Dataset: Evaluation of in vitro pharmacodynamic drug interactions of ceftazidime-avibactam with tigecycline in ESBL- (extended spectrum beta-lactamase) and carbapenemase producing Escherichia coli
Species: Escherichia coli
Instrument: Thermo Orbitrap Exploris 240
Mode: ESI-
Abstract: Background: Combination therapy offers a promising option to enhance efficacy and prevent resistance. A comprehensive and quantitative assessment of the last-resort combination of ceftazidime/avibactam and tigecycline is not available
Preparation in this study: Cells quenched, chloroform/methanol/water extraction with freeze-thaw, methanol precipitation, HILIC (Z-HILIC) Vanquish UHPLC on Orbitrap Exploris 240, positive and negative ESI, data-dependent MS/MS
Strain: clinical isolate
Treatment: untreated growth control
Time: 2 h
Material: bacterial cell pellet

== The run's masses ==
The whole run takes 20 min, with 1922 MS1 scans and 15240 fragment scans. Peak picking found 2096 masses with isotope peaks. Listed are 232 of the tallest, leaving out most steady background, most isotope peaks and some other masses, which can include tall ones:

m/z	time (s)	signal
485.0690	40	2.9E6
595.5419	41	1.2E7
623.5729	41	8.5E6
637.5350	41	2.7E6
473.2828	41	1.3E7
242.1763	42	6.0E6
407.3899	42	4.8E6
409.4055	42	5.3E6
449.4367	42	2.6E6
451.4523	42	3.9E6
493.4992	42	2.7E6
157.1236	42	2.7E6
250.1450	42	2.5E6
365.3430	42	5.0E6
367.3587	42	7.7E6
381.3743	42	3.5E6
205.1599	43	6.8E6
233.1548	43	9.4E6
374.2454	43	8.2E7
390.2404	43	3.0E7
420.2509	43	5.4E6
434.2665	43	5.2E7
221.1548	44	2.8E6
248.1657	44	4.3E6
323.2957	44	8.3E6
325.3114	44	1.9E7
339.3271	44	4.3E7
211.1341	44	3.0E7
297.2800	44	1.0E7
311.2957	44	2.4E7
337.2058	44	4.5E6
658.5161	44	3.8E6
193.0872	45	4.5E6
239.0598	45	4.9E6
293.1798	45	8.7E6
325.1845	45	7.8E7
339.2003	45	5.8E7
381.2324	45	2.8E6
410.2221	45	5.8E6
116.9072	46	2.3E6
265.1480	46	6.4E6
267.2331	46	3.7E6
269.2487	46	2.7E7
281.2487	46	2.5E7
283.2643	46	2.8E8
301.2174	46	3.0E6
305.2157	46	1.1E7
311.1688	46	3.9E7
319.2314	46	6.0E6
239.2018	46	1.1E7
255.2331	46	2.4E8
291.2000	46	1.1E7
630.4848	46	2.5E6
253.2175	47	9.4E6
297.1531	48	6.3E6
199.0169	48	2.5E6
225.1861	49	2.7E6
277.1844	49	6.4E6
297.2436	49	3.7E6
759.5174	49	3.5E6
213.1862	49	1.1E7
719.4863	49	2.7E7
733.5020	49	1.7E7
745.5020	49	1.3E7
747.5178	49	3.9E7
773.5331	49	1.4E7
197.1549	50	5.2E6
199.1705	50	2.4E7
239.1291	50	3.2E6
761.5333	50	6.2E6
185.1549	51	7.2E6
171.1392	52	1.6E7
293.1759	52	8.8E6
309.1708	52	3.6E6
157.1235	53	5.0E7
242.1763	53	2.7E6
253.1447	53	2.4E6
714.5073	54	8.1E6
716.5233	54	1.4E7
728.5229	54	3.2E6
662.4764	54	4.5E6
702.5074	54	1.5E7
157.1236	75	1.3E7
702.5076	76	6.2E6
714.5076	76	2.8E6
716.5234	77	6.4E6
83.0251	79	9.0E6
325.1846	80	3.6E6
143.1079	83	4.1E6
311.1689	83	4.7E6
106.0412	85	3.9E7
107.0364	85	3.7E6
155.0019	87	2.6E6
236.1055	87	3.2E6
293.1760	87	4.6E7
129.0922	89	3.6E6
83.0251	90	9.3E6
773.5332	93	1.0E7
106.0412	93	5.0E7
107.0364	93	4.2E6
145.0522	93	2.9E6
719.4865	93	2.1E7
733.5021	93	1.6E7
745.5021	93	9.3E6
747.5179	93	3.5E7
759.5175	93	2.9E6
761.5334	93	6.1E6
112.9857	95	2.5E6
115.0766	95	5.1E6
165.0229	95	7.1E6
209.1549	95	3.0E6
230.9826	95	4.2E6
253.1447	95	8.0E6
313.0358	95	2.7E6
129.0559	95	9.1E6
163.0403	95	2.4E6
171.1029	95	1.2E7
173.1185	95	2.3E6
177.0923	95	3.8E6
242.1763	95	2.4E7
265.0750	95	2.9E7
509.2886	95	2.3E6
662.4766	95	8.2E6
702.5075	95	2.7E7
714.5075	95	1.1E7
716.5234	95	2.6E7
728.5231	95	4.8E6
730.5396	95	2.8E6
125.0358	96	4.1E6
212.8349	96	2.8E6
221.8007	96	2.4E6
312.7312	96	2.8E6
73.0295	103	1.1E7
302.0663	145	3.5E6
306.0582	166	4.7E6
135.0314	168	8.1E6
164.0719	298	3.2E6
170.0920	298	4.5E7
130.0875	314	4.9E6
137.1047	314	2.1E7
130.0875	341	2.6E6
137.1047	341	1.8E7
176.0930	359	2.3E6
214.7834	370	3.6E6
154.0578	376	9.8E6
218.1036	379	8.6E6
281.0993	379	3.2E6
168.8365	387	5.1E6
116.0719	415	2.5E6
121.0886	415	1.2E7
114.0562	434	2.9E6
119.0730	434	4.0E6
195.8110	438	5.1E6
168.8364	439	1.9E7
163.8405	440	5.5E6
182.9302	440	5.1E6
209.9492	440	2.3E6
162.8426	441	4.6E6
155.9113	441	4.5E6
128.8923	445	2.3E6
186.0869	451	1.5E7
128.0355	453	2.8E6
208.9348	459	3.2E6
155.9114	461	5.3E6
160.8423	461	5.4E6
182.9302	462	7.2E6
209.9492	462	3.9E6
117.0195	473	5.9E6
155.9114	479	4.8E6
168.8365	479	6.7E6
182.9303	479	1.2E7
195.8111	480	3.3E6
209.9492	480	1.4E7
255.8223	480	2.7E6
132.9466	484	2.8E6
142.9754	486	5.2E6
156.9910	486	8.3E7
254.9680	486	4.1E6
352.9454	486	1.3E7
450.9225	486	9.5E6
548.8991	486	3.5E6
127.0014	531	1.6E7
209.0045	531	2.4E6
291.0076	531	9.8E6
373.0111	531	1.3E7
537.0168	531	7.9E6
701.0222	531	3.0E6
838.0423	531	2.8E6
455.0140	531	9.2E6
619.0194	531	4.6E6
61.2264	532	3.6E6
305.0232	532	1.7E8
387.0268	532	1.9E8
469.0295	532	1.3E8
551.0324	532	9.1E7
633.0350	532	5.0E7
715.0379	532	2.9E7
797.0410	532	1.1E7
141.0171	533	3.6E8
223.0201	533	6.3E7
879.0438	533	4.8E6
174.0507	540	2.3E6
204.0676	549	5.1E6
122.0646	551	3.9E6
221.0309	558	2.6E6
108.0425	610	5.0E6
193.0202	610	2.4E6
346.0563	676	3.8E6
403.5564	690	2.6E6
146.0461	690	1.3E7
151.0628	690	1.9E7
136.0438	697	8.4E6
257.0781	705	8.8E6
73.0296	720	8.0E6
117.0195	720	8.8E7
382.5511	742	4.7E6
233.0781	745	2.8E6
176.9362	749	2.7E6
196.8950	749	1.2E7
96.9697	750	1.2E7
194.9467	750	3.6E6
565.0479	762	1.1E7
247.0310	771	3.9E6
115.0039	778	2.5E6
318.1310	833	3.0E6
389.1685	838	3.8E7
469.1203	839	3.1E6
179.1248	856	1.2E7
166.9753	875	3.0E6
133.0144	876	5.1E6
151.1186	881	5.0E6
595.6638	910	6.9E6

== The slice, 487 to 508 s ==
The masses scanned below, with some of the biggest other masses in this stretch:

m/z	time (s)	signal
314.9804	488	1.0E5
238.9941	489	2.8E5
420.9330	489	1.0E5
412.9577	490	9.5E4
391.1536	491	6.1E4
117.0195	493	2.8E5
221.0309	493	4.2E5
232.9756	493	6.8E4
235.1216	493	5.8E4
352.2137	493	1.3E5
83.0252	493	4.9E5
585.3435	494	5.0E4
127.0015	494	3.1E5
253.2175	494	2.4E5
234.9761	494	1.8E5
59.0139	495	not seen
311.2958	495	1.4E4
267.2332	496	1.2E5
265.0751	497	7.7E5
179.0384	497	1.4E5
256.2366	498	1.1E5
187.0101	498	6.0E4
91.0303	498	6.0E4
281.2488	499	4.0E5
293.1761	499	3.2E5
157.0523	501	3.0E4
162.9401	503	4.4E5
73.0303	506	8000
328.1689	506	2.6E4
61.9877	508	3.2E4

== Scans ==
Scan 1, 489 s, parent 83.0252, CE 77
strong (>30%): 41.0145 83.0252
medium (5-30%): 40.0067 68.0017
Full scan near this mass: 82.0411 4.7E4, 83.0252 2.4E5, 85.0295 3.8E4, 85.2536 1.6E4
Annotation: C3H3N2O-; most likely C3H4N2O as [M-H]-. No structure assigned.
Peak formulas, by exact mass: 83.0252 precursor; 68.0017 C2N2O-•
Chance of each structure for C3H4N2O [M-H]-: 0.43 N-cyanoacetamide, CC(=O)NC#N; 0.57 not listed

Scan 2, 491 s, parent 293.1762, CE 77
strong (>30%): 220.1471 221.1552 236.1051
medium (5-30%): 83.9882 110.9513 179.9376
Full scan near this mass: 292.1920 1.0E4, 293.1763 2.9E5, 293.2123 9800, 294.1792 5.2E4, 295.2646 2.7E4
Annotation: Formula candidates: C17H25O4-, score 0.88. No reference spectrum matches.

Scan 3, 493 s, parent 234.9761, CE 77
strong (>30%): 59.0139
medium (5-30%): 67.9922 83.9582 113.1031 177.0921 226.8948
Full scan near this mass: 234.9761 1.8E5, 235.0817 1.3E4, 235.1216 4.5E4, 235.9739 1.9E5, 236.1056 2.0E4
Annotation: Reads as inorganic or metal-containing ion. This scan alone may not settle the call.

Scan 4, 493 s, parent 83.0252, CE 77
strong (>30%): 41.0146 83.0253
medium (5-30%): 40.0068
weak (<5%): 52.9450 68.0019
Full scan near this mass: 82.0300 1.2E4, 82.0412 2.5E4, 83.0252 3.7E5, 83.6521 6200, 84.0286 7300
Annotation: C3H3N2O-; most likely C3H4N2O as [M-H]-. No structure assigned.
Peak formulas, by exact mass: 83.0253 precursor; 68.0019 C2N2O-•
Chance of each structure for C3H4N2O [M-H]-: 0.43 N-cyanoacetamide, CC(=O)NC#N; 0.57 not listed

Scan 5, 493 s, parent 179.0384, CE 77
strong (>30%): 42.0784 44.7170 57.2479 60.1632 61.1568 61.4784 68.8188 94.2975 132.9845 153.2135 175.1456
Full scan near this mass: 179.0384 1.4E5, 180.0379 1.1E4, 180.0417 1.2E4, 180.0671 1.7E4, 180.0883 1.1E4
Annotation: Ion formula probably C6H11O4S-. Another ion of the same compound would help confirm this. Much of the strong signal is not assigned to this ion.

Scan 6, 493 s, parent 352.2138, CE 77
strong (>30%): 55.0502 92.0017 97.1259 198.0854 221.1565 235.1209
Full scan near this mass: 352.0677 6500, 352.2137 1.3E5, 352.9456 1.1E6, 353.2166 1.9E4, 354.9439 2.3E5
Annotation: Ion formula probably C19H30NO5-. This scan alone may not settle the call. Much of the strong signal is not assigned to this ion.

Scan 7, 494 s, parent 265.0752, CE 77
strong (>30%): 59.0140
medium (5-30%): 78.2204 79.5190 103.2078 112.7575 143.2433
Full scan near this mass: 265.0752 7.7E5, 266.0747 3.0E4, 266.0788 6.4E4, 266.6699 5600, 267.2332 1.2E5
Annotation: Ion formula probably C10H17O6S-. This scan alone may not settle the call.
Peak formulas, by exact mass: 59.0140 C2H3O2-

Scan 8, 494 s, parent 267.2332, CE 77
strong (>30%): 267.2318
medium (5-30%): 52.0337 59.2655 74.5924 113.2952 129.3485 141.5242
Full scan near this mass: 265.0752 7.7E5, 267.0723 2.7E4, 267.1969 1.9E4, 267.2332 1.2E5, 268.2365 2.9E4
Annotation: Ion formula probably C17H31O2-. This scan alone may not settle the call. Much of the strong signal is not assigned to this ion.

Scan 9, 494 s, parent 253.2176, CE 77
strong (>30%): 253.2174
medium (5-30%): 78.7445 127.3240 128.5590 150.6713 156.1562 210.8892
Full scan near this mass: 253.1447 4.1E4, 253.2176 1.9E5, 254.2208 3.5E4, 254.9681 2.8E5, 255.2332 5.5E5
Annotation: Composition C16H29O2-; not identified further. This scan alone may not settle the call.

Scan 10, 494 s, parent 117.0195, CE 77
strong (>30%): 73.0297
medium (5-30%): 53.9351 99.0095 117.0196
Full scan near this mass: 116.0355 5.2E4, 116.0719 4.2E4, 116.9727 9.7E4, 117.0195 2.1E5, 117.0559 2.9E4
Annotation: C4H5O4-; most likely C4H6O4 as [M-H]-. No structure assigned.
Peak formulas, by exact mass: 117.0196 precursor; 99.0095 C4H3O3- (loss of H2O); 73.0297 C3H5O2- (loss of CO2)
Chance of each structure for C4H6O4 [M-H]-: 0.41 Succinic acid, O=C(O)CCC(=O)O; 0.05 Methylmalonic acid, CC(C(=O)O)C(=O)O; 0.05 CC(O)C(=O)C(=O)O; 0.49 not listed

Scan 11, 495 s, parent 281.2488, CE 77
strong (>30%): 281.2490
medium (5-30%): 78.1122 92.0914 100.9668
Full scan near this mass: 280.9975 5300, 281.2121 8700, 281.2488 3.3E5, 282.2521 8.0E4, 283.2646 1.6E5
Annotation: Composition C18H33O2-; not identified further.

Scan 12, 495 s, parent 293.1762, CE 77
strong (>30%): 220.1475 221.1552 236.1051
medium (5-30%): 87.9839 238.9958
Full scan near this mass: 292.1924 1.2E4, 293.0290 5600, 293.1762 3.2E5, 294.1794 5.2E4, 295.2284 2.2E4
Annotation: Formula candidates: C17H25O4-, score 0.86. The first would be C15H22O2 as [M+CH3COO]-. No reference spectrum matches.

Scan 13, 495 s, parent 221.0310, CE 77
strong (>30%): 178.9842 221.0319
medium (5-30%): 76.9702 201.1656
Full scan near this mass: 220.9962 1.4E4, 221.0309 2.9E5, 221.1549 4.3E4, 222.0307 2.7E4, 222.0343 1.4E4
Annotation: Reads as inorganic or metal-containing ion. This scan alone may not settle the call.

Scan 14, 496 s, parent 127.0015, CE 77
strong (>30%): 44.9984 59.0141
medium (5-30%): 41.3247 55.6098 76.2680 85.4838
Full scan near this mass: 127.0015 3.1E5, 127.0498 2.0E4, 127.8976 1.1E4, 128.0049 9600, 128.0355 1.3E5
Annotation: Reads as salt cluster ion (C3H4O4Na-).

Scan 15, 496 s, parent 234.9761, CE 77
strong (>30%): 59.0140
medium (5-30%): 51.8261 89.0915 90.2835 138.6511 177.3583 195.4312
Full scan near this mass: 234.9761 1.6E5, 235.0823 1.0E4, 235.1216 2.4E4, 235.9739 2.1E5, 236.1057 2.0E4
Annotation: Reads as inorganic or metal-containing ion. This scan alone may not settle the call.

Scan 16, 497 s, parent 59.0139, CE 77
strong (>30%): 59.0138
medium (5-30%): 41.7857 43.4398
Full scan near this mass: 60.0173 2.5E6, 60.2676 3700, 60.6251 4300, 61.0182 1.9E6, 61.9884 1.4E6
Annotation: Composition C2H3O2-; not identified further. This scan alone may not settle the call.

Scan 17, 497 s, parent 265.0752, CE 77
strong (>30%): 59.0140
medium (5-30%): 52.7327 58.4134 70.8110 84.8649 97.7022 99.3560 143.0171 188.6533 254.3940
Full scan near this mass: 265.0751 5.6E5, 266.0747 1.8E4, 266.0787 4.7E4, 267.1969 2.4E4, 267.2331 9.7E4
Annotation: Ion formula probably C10H17O6S-. This scan alone may not settle the call. Much of the strong signal is not assigned to this ion.

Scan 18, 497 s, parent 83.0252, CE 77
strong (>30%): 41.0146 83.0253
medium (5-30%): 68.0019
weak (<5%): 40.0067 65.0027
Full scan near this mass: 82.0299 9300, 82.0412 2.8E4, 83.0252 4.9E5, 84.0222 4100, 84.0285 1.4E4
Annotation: C3H3N2O-; most likely C3H4N2O as [M-H]-. No structure assigned.
Peak formulas, by exact mass: 83.0253 precursor; 68.0019 C2N2O-•
Chance of each structure for C3H4N2O [M-H]-: 0.43 N-cyanoacetamide, CC(=O)NC#N; 0.57 not listed

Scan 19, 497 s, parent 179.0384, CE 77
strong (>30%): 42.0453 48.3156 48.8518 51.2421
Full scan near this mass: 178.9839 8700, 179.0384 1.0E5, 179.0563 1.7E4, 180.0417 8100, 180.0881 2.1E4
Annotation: Ion formula probably C6H11O4S-. Another ion of the same compound would help confirm this. Much of the strong signal is not assigned to this ion.

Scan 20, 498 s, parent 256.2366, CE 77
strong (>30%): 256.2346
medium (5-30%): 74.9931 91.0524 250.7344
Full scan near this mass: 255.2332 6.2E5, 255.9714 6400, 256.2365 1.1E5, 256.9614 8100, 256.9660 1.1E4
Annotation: Ion formula probably C16H31O2-. What was isolated is the M+1 isotope of that ion.

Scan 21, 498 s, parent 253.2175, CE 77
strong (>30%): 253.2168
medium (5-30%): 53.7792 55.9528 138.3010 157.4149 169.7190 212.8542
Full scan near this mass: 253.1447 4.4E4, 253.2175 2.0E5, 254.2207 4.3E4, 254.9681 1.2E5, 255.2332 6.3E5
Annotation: Composition C16H29O2-; not identified further. This scan alone may not settle the call.

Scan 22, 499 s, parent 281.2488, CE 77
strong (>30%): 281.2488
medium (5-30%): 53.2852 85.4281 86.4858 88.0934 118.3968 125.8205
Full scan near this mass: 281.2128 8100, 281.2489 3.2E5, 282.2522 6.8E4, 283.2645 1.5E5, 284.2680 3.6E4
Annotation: Composition C18H33O2-; not identified further. This scan alone may not settle the call.

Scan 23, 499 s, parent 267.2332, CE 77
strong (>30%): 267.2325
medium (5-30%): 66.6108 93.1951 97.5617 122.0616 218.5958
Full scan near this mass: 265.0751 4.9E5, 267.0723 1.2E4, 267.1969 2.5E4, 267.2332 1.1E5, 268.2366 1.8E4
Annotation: Ion formula probably C17H31O2-. This scan alone may not settle the call.

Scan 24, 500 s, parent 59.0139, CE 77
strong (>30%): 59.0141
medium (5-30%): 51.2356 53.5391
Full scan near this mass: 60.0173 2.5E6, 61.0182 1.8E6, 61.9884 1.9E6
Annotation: Composition C2H3O2-; not identified further. This scan alone may not settle the call.

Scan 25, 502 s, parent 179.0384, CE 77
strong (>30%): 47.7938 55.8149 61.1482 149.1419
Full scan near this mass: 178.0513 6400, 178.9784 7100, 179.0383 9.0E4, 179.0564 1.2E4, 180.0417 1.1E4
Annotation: Ion formula probably C6H11O4S-. Another ion of the same compound would help confirm this. Much of the strong signal is not assigned to this ion.

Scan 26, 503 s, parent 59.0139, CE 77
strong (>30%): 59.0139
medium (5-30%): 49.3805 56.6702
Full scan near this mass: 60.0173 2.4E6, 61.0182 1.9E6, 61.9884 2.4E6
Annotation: Composition C2H3O2-; not identified further. This scan alone may not settle the call.

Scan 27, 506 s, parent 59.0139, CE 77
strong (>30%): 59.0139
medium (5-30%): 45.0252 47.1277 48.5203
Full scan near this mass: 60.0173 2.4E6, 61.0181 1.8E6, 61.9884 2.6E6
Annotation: Composition C2H3O2-; not identified further. This scan alone may not settle the call.

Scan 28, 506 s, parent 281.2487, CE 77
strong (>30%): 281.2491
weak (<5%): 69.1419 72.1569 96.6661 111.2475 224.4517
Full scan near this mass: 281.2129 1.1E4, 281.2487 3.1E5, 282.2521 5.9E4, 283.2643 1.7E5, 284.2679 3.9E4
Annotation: Composition C18H33O2-; not identified further. This scan alone may not settle the call.

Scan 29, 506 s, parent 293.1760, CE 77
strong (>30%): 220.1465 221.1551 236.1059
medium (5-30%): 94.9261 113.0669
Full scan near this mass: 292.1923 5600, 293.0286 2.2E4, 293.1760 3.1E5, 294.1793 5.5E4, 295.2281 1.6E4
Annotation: Composition C17H25O4-; not identified further. Class: Prenol lipids.
Peak formulas, by exact mass: 236.1059 C13H16O4-•; 221.1551 C14H21O2- (loss of C3H4O2); 220.1465 C14H20O2-•

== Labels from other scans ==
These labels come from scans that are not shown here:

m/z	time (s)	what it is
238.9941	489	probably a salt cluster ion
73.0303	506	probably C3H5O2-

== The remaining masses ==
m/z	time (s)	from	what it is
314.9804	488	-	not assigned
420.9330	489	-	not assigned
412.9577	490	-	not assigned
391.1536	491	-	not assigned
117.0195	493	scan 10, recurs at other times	probably C4H6O4 [M-H]- (perhaps background, or a peak's tail)
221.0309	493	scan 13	probably an inorganic or metal-containing ion
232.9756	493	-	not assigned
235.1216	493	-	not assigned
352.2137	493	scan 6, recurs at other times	tentatively C19H30NO5- (the spectrum may be mixed) (perhaps background, or a peak's tail)
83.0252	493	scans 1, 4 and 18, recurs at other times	probably C3H4N2O [M-H]- (perhaps background, or a peak's tail)
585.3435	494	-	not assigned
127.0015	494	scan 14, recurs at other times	probably a salt cluster ion (perhaps background, or a peak's tail)
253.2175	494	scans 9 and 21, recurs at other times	probably C16H29O2- (perhaps background, or a peak's tail)
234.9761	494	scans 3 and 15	probably an inorganic or metal-containing ion
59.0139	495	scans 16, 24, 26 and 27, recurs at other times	probably C2H3O2- (not in the survey scan, so doubtful) (perhaps background, or a peak's tail)
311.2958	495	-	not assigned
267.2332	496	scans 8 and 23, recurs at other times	tentatively C17H31O2- (the spectrum may be mixed) (perhaps background, or a peak's tail)
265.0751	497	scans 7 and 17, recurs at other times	tentatively C10H17O6S- (perhaps background, or a peak's tail)
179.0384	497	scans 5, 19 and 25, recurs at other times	tentatively C6H11O4S- (the spectrum may be mixed) (perhaps background, or a peak's tail)
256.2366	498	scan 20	perhaps an isotope peak of C16H31O2-
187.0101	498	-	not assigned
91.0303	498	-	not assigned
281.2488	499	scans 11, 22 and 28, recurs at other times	probably C18H33O2- (perhaps background, or a peak's tail)
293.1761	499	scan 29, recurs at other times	C17H25O4- (perhaps background, or a peak's tail)
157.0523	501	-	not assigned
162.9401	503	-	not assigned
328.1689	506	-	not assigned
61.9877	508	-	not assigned